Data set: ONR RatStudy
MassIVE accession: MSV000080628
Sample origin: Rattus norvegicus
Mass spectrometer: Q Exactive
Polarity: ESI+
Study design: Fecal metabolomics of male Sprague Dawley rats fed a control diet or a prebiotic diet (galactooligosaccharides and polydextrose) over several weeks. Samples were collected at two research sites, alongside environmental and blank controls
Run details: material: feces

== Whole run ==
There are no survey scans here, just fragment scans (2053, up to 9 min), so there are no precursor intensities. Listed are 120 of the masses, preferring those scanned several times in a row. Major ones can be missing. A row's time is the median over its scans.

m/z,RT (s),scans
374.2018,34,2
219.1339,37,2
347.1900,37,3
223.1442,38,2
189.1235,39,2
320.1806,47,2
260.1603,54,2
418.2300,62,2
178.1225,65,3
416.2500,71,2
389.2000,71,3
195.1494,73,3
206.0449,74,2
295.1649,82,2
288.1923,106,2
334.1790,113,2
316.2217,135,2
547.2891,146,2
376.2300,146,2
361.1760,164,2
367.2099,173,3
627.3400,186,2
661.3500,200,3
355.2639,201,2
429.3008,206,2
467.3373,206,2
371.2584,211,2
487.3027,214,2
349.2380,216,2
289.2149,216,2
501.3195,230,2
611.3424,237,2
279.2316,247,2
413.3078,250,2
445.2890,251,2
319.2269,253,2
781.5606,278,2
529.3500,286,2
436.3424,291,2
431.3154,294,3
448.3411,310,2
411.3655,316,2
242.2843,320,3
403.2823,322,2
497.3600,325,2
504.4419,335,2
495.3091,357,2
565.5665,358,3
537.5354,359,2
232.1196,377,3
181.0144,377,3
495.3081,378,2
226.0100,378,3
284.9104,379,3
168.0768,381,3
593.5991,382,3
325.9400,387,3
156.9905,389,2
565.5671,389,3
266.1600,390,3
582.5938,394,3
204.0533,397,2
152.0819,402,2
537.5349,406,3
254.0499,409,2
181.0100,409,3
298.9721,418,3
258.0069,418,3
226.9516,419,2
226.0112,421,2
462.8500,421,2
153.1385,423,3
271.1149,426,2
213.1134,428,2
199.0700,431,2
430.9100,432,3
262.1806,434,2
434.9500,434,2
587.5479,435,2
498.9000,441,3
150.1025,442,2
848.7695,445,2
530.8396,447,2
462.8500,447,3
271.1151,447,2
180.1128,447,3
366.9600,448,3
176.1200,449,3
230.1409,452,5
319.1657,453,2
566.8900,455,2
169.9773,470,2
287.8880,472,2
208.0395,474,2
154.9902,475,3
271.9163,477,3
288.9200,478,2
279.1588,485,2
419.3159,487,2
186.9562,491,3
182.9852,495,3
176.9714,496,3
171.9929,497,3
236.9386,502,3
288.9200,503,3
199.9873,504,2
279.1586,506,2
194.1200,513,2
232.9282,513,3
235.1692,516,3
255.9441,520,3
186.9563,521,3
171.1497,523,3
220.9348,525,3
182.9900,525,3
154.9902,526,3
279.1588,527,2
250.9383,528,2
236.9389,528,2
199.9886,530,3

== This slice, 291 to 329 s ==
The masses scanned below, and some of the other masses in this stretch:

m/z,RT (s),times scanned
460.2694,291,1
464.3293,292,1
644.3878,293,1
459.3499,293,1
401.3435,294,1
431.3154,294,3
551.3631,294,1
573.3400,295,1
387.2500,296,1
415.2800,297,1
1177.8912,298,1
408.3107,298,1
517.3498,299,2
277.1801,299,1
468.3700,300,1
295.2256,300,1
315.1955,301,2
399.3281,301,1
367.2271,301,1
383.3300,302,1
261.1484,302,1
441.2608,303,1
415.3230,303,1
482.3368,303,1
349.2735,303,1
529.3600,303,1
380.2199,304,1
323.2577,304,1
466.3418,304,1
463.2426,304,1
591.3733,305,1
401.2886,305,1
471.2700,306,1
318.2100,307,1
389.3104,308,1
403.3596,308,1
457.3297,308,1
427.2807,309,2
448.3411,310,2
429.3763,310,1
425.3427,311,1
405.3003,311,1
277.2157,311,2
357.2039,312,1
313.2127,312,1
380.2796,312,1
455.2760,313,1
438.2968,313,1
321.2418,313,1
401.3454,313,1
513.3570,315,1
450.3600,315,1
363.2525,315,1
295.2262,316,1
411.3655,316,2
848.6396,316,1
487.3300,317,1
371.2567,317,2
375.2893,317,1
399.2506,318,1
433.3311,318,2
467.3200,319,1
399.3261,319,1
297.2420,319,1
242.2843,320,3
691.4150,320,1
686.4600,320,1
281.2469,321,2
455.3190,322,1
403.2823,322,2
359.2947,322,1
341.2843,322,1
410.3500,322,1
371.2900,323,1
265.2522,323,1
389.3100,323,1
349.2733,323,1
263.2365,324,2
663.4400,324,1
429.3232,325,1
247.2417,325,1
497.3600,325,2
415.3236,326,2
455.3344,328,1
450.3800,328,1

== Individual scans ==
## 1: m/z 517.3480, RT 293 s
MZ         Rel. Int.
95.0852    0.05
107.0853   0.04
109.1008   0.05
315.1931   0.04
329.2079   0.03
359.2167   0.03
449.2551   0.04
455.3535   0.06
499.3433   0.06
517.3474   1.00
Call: By mass alone: 109.1008 C8H13+, 107.0853 C8H11+, 95.0852 C7H11+.

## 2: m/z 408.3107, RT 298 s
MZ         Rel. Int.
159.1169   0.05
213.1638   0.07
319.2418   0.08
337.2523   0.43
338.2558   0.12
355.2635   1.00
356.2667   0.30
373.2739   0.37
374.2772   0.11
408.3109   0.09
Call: Composition C24H42NO4+; not identified further. Likely class: Steroids and steroid derivatives.
Fragment ions: 159.1169: C12H15+; 213.1638: C16H21+; 319.2418: C24H31+; 337.2523: C24H33O+; 355.2635: C24H35O2+; 373.2739: C24H37O3+; 408.3109: C24H42NO4+ precursor

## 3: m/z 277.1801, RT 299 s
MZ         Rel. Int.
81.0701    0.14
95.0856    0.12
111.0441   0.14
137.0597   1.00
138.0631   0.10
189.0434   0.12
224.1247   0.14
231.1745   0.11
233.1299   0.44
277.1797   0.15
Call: Composition C17H25O3+; not identified further.
Structure candidates for C17H24O3 [M+H]+, most likely first: shogaol, CCCCCC=CC(=O)CCc1ccc(O)c(OC)c1: 0.15; other: 0.85
Fragment ions: 81.0701: C6H9+; 95.0856: C7H11+; 111.0441: C6H7O2+; 137.0597: C8H9O2+; 231.1745: C16H23O+; 277.1797: C17H25O3+ precursor

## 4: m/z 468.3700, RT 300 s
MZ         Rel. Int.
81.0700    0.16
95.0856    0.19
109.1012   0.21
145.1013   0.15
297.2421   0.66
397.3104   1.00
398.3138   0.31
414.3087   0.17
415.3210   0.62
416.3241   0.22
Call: Formula C27H46O5, ion [M+NH4]+. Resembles trihydroxycholestanoic acid (CC(CCCC(C)C1CCC2C3C(O)CC4CC(O)CCC4(C)C3CC(O)C12C)C(=O)O) but not peak for peak; possibly an isomer. Ambiguous: CCC1C(O)C2C(CC(O)C3(C)C(C(C)CC(C)C(=O)O)CCC23)C2(C)CCC(O)CC12 fits too.
Fragment ions: 81.0700: C6H9+; 95.0856: C7H11+; 109.1012: C8H13+; 145.1013: C11H13+; 397.3104: C27H41O2+; 415.3210: C27H43O3+

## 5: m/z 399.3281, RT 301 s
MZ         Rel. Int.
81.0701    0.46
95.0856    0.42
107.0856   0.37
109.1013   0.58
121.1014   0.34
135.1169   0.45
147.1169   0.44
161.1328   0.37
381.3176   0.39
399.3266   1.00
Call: Composition C27H43O2+; not identified further.
Fragment ions: 81.0701: C6H9+; 95.0856: C7H11+; 107.0856: C8H11+; 109.1013: C8H13+; 121.1014: C9H13+; 135.1169: C10H15+; 147.1169: C11H15+; 161.1328: C12H17+; 381.3176: C27H41O+; 399.3266: C27H43O2+ precursor

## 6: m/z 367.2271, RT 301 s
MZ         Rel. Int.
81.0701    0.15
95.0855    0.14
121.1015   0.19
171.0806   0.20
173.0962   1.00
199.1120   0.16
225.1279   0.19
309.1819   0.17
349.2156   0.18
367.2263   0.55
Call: Composition C24H31O3+; not identified further. Likely class: Steroids and steroid derivatives.
Fragment ions: 81.0701: C6H9+; 95.0855: C7H11+; 121.1015: C9H13+; 171.0806: C12H11O+; 173.0962: C12H13O+; 199.1120: C14H15O+; 225.1279: C16H17O+; 349.2156: C24H29O2+; 367.2263: C24H31O3+ precursor

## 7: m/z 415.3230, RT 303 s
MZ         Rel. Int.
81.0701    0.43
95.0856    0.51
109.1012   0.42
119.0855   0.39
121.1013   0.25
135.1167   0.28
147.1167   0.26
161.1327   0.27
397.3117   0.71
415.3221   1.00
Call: Elutes with scan 4, and the two masses fit one molecule, C27H46O5, as [M+NH4]+ there and [M+H-2H2O]+ here. That would make the ion C27H43O3+.
Fragment ions: 81.0701: C6H9+; 95.0856: C7H11+; 109.1012: C8H13+; 119.0855: C9H11+; 121.1013: C9H13+; 135.1167: C10H15+; 147.1167: C11H15+; 161.1327: C12H17+; 397.3117: C27H41O2+; 415.3221: C27H43O3+ precursor

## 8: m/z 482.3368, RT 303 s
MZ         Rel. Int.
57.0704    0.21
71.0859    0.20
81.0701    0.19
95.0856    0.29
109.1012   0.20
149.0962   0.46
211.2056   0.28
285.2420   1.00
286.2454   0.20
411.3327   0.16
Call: By mass alone: 109.1012 C8H13+, 95.0856 C7H11+, 81.0701 C6H9+, 71.0859 C5H11+, 57.0704 C4H9+. Candidate ion formulas, none certain: C29H44N3O3+, score 0.18.

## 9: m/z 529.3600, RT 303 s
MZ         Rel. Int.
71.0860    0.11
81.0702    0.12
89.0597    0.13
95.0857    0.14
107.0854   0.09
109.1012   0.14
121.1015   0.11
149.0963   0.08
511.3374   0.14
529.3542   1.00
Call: By mass alone: 121.1015 C9H13+, 109.1012 C8H13+, 107.0854 C8H11+, 95.0857 C7H11+, 89.0597 C4H9O2+, 81.0702 C6H9+, 71.0860 C5H11+. Commonly read as 89.0597 (polyethylene glycol unit), though other structures fit.

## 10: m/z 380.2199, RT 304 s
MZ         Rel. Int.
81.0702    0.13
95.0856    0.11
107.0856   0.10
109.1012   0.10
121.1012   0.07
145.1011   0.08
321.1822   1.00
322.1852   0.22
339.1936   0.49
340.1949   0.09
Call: Tentative composition C22H31NNaO3+. This ion alone may not settle the call.
Fragment ions: 81.0702: C6H9+; 95.0856: C7H11+; 107.0856: C8H11+; 109.1012: C8H13+; 121.1012: C9H13+; 145.1011: C11H13+; 321.1822: C20H26NaO2+

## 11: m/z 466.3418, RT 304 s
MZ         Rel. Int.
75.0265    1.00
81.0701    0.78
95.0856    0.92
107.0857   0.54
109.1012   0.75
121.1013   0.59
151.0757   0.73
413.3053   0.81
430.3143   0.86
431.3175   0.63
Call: By mass alone: 121.1013 C9H13+, 109.1012 C8H13+, 107.0857 C8H11+, 95.0856 C7H11+, 81.0701 C6H9+.

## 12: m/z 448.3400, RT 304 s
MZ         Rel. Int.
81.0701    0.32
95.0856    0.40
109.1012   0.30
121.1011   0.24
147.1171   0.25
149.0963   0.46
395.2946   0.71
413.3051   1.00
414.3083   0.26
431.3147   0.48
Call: Tentative composition C27H46NO4+.
Fragment ions: 81.0701: C6H9+; 95.0856: C7H11+; 109.1012: C8H13+; 121.1011: C9H13+; 147.1171: C11H15+; 149.0963: C10H13O+; 395.2946: C27H39O2+; 413.3051: C27H41O3+; 431.3147: C27H43O4+

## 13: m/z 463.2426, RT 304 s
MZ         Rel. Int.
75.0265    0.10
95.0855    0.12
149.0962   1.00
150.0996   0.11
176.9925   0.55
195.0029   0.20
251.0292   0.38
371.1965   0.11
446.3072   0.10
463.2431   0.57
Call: Likely the lipid LPG O-14:1 (C20H41O8P, [M+Na]+).
Fragment ions: 95.0855: C7H11+; 149.0962: C10H13O+; 176.9925: C3H7NaO5P+; 195.0029: C3H9NaO6P+; 251.0292: C6H13NaO7P+; 463.2431: C20H41NaO8P+ precursor

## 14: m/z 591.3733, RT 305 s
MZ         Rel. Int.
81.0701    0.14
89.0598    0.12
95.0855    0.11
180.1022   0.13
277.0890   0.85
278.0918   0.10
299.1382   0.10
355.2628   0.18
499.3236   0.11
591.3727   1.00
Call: Likely formula C28H56O11 ([M+Na]+, ion C28H56NaO11+). This ion alone may not settle the call.
Fragment ions: 81.0701: C6H9+; 89.0598: C4H9O2+; 95.0855: C7H11+; 277.0890: C9H18NaO8+; 499.3236: C25H48NaO8+; 591.3727: C28H56NaO11+ precursor

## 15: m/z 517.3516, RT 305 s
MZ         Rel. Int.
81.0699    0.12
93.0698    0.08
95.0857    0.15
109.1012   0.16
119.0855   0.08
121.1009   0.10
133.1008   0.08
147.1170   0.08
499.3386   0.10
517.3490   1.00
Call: Level 4: C31H49O6+.
Fragment ions: 81.0699: C6H9+; 93.0698: C7H9+; 95.0857: C7H11+; 109.1012: C8H13+; 119.0855: C9H11+; 121.1009: C9H13+; 133.1008: C10H13+; 147.1170: C11H15+; 517.3490: C31H49O6+ precursor

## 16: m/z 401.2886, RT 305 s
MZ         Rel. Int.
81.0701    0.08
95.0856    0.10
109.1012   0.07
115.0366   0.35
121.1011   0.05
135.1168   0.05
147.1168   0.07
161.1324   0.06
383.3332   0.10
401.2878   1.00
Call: Likely formula C20H42O6 ([M+Na]+, ion C20H42NaO6+). This scan alone may not settle the call.
Fragment ions: 81.0701: C6H9+; 95.0856: C7H11+; 109.1012: C8H13+; 115.0366: C3H8NaO3+; 121.1011: C9H13+; 135.1168: C10H15+; 147.1168: C11H15+; 161.1324: C12H17+; 401.2878: C20H42NaO6+ precursor

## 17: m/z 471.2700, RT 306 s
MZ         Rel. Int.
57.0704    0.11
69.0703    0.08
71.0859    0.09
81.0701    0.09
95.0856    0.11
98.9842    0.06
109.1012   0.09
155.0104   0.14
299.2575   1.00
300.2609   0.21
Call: [M+H]+ of LPG 15:0, C21H43O9P.
Fragment ions: 57.0704: C4H9+; 69.0703: C5H9+; 71.0859: C5H11+; 81.0701: C6H9+; 95.0856: C7H11+; 98.9842: H4O4P+; 109.1012: C8H13+; 155.0104: C3H8O5P+; 299.2575: C18H35O3+

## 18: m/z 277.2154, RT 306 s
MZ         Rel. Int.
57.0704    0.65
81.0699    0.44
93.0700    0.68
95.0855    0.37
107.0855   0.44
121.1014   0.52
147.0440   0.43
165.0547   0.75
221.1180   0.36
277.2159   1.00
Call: Composition C18H29O2+; not identified further.
Fragment ions: 57.0704: C4H9+; 81.0699: C6H9+; 93.0700: C7H9+; 95.0855: C7H11+; 107.0855: C8H11+; 121.1014: C9H13+; 277.2159: C18H29O2+ precursor

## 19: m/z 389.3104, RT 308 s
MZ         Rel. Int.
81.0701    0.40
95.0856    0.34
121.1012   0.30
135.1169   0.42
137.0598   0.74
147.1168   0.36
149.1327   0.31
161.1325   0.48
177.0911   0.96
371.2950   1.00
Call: By mass alone: 161.1325 C12H17+, 149.1327 C11H17+, 147.1168 C11H15+, 135.1169 C10H15+, 121.1012 C9H13+, 95.0856 C7H11+, 81.0701 C6H9+.

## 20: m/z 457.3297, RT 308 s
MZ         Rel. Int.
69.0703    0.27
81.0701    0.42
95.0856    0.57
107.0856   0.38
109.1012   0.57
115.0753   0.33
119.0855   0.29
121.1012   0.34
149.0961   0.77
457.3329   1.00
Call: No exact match. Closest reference: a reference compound, CC(=CCCC(C)C1CCC2(C)C3=CCC4C(C)(C)C(=O)CCC4(C)C3CCC12C)C(=O)O ([M+H]+ 455.3520), shifted by +1.9793 (+O -CH2). Ion C29H45O4+, neutral C29H44O4. The link is tentative.
Fragment ions: 69.0703: C5H9+; 81.0701: C6H9+; 95.0856: C7H11+; 107.0856: C8H11+; 109.1012: C8H13+; 119.0855: C9H11+; 121.1012: C9H13+; 149.0961: C10H13O+; 457.3329: C29H45O4+ precursor

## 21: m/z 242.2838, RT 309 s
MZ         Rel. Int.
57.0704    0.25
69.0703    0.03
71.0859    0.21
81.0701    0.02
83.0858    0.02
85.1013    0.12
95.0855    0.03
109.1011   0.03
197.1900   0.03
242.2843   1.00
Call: Composition C16H36N+; not identified further. Likely class: Organonitrogen compounds.
Fragment ions: 57.0704: C4H9+; 69.0703: C5H9+; 71.0859: C5H11+; 83.0858: C6H11+; 85.1013: C6H13+; 242.2843: C16H36N+ precursor

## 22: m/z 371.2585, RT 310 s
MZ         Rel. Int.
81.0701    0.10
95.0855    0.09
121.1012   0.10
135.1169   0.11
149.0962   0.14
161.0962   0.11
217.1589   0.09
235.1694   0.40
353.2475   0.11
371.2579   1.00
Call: Likely 3-oxochola-4,6-dien-24-oate, CC(CCC(=O)O)C1CCC2C3C=CC4=CC(=O)CCC4(C)C3CCC12C (C24H34O3, [M+H]+). Likely class: Steroids and steroid derivatives.
Structure candidates for C24H34O3 [M+H]+, most likely first: 3-oxochola-4,6-dien-24-oate, CC(CCC(=O)O)C1CCC2C3C=CC4=CC(=O)CCC4(C)C3CCC12C: 0.86; C=CCC1CC2=CC(=O)CCC2(C)C2CCC3(C)C(CC(=O)O)CCC3C12: 0.03; other: 0.11
Fragment ions: 81.0701: C6H9+; 95.0855: C7H11+; 121.1012: C9H13+; 135.1169: C10H15+; 149.0962: C10H13O+; 161.0962: C11H13O+; 217.1589: C15H21O+; 235.1694: C15H23O2+; 353.2475: C24H33O2+; 371.2579: C24H35O3+ precursor

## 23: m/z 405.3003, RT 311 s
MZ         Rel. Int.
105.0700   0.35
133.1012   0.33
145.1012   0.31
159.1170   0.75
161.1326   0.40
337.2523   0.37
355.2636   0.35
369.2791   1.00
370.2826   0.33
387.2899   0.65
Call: C25H40O4, [M+H]+: COC(=O)CCC(C)C1CCC2C3CC(=O)C4CC(O)CCC4(C)C3CCC12C or an isomer (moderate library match). Alternative with the same formula: methyl (3alpha)-3-hydroxy-12-oxocholan-24-oate (COC(=O)CCC(C)C1CCC2C3CCC4CC(O)CCC4(C)C3CC(=O)C12C).
Fragment ions: 105.0700: C8H9+; 133.1012: C10H13+; 145.1012: C11H13+; 159.1170: C12H15+; 161.1326: C12H17+; 337.2523: C24H33O+; 355.2636: C24H35O2+; 369.2791: C25H37O2+; 387.2899: C25H39O3+

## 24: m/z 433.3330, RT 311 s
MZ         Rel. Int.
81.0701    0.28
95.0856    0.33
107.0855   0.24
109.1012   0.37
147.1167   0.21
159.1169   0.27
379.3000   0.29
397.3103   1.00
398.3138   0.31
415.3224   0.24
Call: Composition C27H45O4+; not identified further. Likely class: Steroids and steroid derivatives.
Fragment ions: 81.0701: C6H9+; 95.0856: C7H11+; 107.0855: C8H11+; 109.1012: C8H13+; 147.1167: C11H15+; 159.1169: C12H15+; 379.3000: C27H39O+; 397.3103: C27H41O2+; 415.3224: C27H43O3+

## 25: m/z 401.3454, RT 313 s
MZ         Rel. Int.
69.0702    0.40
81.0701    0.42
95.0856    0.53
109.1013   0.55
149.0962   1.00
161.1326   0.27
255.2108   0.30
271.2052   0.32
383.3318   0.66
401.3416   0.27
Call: By mass alone: 161.1326 C12H17+, 109.1013 C8H13+, 95.0856 C7H11+, 81.0701 C6H9+, 69.0702 C5H9+.

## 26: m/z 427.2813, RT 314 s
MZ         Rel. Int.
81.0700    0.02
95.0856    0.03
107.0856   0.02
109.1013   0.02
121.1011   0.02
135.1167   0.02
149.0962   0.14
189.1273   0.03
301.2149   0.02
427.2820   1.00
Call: Comes out with scan 23, and together they fit one molecule, C25H40O4, as [M+H]+ there and [M+Na]+ here. That would make the ion C25H40NaO4+.
Fragment ions: 81.0700: C6H9+; 95.0856: C7H11+; 107.0856: C8H11+; 109.1013: C8H13+; 121.1011: C9H13+; 135.1167: C10H15+; 149.0962: C10H13O+; 189.1273: C13H17O+; 427.2820: C25H40NaO4+ precursor

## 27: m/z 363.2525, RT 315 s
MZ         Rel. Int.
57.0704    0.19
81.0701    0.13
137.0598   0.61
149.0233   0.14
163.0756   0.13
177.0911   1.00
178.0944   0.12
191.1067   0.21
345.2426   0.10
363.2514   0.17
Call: Composition C22H35O4+; not identified further.
Fragment ions: 57.0704: C4H9+; 81.0701: C6H9+; 137.0598: C8H9O2+; 149.0233: C8H5O3+; 163.0756: C10H11O2+; 177.0911: C11H13O2+; 191.1067: C12H15O2+; 345.2426: C22H33O3+; 363.2514: C22H35O4+ precursor

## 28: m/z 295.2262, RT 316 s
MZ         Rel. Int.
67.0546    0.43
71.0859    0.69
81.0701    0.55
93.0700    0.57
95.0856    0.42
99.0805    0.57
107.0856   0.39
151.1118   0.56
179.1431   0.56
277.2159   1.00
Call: Likely formula C18H30O3 ([M+H]+, ion C18H31O3+). Likely class: Fatty Acyls.
Fragment ions: 67.0546: C5H7+; 71.0859: C5H11+; 81.0701: C6H9+; 93.0700: C7H9+; 95.0856: C7H11+; 99.0805: C6H11O+; 107.0856: C8H11+; 151.1118: C10H15O+; 179.1431: C12H19O+; 277.2159: C18H29O2+

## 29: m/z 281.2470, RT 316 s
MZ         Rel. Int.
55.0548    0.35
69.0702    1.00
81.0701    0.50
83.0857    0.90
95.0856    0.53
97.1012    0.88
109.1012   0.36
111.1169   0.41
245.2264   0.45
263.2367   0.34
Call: Composition C18H33O2+; not identified further. Likely class: Fatty Acyls.
Fragment ions: 55.0548: C4H7+; 69.0702: C5H9+; 81.0701: C6H9+; 83.0857: C6H11+; 95.0856: C7H11+; 97.1012: C7H13+; 109.1012: C8H13+; 111.1169: C8H15+; 245.2264: C18H29+; 263.2367: C18H31O+

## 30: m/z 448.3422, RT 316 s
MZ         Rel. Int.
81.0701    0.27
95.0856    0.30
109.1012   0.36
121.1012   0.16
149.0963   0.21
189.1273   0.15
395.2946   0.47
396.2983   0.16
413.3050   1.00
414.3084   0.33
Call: Composition C27H46NO4+; not identified further.
Fragment ions: 81.0701: C6H9+; 95.0856: C7H11+; 109.1012: C8H13+; 121.1012: C9H13+; 149.0963: C10H13O+; 189.1273: C13H17O+; 395.2946: C27H39O2+; 413.3050: C27H41O3+

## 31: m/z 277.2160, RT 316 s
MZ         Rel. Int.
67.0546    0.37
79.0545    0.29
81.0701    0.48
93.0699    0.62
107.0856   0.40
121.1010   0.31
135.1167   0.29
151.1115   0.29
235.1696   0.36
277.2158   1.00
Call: Elutes with scan 28, and together they fit one molecule, C18H30O3, as [M+H]+ there and [M+H-H2O]+ here. That would make the ion C18H29O2+.
Fragment ions: 67.0546: C5H7+; 79.0545: C6H7+; 81.0701: C6H9+; 93.0699: C7H9+; 107.0856: C8H11+; 121.1010: C9H13+; 135.1167: C10H15+; 151.1115: C10H15O+; 235.1696: C15H23O2+; 277.2158: C18H29O2+ precursor

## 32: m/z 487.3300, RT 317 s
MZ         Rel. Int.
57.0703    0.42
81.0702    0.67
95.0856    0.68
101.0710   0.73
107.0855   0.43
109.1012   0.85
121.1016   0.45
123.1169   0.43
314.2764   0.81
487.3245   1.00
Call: By mass alone: 123.1169 C9H15+, 121.1016 C9H13+, 109.1012 C8H13+, 107.0855 C8H11+, 101.0710 C4H9N2O+, 95.0856 C7H11+, 81.0702 C6H9+, 57.0703 C4H9+.

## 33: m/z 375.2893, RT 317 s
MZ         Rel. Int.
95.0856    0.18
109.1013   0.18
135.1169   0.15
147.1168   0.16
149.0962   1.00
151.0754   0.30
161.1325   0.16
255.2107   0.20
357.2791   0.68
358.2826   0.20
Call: Tentative composition C24H39O3+.
Fragment ions: 95.0856: C7H11+; 109.1013: C8H13+; 135.1169: C10H15+; 147.1168: C11H15+; 149.0962: C10H13O+; 151.0754: C9H11O2+; 161.1325: C12H17+; 255.2107: C19H27+; 357.2791: C24H37O2+

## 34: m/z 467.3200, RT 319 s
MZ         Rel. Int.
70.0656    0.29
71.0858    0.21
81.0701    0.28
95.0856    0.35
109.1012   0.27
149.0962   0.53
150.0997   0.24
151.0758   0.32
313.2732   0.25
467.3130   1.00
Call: By mass alone: 109.1012 C8H13+, 95.0856 C7H11+, 81.0701 C6H9+, 71.0858 C5H11+, 70.0656 C4H8N+. Commonly read as 70.0656 (proline immonium), though other structures fit.

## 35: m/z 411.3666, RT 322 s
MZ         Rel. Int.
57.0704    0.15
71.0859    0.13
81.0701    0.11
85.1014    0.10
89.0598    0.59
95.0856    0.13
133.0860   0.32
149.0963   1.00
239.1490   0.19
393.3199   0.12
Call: By mass alone: 95.0856 C7H11+, 89.0598 C4H9O2+, 85.1014 C6H13+, 81.0701 C6H9+, 71.0859 C5H11+, 57.0704 C4H9+. Commonly read as 89.0598 (polyethylene glycol unit), though other structures fit.

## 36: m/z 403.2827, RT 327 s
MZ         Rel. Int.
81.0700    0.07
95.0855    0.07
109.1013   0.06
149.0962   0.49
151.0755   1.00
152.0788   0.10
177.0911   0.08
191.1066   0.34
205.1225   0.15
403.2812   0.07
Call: Likely formula C25H38O4 ([M+H]+, ion C25H39O4+). Likely class: Prenol lipids.
Fragment ions: 81.0700: C6H9+; 95.0855: C7H11+; 109.1013: C8H13+; 149.0962: C10H13O+; 151.0755: C9H11O2+; 177.0911: C11H13O2+; 191.1066: C12H15O2+; 205.1225: C13H17O2+; 403.2812: C25H39O4+ precursor

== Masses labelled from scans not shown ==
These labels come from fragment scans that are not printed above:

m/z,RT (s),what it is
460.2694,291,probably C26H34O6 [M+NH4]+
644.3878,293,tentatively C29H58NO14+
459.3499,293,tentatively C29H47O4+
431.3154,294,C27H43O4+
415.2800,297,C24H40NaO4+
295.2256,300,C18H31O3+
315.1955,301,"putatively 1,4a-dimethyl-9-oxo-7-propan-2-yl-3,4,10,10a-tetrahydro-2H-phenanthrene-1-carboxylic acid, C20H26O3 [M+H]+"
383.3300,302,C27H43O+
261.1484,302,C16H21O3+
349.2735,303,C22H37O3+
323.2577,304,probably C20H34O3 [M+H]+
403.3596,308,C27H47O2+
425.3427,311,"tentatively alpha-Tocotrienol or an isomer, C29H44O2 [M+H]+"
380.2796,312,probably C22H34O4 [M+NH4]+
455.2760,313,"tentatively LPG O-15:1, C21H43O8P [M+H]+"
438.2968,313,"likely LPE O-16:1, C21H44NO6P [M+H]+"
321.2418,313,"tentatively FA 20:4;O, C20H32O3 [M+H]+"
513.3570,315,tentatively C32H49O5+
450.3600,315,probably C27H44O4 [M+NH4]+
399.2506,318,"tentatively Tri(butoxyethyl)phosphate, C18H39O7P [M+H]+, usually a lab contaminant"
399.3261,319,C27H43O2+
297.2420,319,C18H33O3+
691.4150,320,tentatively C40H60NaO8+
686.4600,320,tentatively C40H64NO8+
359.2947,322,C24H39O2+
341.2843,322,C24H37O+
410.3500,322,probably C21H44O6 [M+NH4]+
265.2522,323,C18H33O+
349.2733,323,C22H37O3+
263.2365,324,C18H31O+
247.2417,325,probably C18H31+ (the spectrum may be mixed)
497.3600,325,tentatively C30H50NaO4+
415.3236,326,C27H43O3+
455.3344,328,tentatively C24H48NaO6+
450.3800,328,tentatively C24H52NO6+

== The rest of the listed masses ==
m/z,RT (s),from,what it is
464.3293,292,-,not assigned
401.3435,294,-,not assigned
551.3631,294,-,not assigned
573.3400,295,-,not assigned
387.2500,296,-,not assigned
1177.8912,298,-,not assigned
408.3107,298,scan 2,C24H42NO4+
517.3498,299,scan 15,C31H49O6+
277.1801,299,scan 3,C17H25O3+
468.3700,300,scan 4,"tentatively trihydroxycholestanoic acid or an isomer, C27H46O5 [M+NH4]+"
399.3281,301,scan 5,C27H43O2+
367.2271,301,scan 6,C24H31O3+
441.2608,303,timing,probably [M+H]+ of the molecule that gives 463.2426 (likely LPG O-14:1)
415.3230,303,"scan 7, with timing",probably [M+H-2H2O]+ of the molecule that gives 468.3700 (tentatively trihydroxycholestanoic acid or an isomer)
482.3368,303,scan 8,not assigned
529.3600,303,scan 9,not assigned
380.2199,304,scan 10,tentatively C22H31NNaO3+
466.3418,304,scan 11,not assigned
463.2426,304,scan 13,"likely LPG O-14:1, C20H41O8P [M+Na]+"
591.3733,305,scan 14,probably C28H56O11 [M+Na]+
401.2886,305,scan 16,probably C20H42O6 [M+Na]+
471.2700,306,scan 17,"LPG 15:0, C21H43O9P [M+H]+"
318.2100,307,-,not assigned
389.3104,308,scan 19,not assigned
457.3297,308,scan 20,probably C29H44O4 [M+H]+
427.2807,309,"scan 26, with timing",probably [M+Na]+ of the molecule that gives 405.3003 (C25H40O4)
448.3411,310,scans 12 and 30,tentatively C27H46NO4+
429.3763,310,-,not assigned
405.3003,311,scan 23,"tentatively COC(=O)CCC(C)C1CCC2C3CC(=O)C4CC(O)CCC4(C)C3CCC12C or an isomer, C25H40O4 [M+H]+"
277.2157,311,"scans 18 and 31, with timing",probably [M+H-H2O]+ of the molecule that gives 295.2262 (C18H30O3)
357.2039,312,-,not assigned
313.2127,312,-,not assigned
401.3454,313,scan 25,not assigned
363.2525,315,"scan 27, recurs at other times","C22H35O4+ (perhaps background, or a peak's tail)"
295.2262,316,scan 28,probably C18H30O3 [M+H]+
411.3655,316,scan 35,not assigned
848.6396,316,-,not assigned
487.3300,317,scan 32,not assigned
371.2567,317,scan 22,"likely 3-oxochola-4,6-dien-24-oate, C24H34O3 [M+H]+"
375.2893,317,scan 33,tentatively C24H39O3+
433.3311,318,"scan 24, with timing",probably [M+H]+ of the molecule that gives 450.3600 (C27H44O4)
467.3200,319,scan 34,not assigned
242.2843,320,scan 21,C16H36N+
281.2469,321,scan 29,C18H33O2+
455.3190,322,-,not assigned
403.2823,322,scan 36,probably C25H38O4 [M+H]+
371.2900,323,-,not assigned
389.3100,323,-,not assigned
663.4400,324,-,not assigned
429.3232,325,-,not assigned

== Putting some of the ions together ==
- At 300 s, 2 masses probably come from one molecule, tentatively trihydroxycholestanoic acid or an isomer (C27H46O5): 468.3700 [M+NH4]+ and 415.3230 [M+H-2H2O]+.
- At 304 s, 2 masses probably come from one molecule, likely LPG O-14:1 (C20H41O8P): 463.2426 [M+Na]+ and 441.2608 [M+H]+.
- At 311 s, 2 masses probably come from one molecule, tentatively COC(=O)CCC(C)C1CCC2C3CC(=O)C4CC(O)CCC4(C)C3CCC12C or an isomer (C25H40O4): 405.3003 [M+H]+ and 427.2807 [M+Na]+.
- At 315 s, 2 masses probably come from one molecule, C27H44O4: 450.3600 [M+NH4]+ and 433.3311 [M+H]+.
- At 316 s, 2 masses probably come from one molecule, C18H30O3: 295.2262 [M+H]+ and 277.2157 [M+H-H2O]+.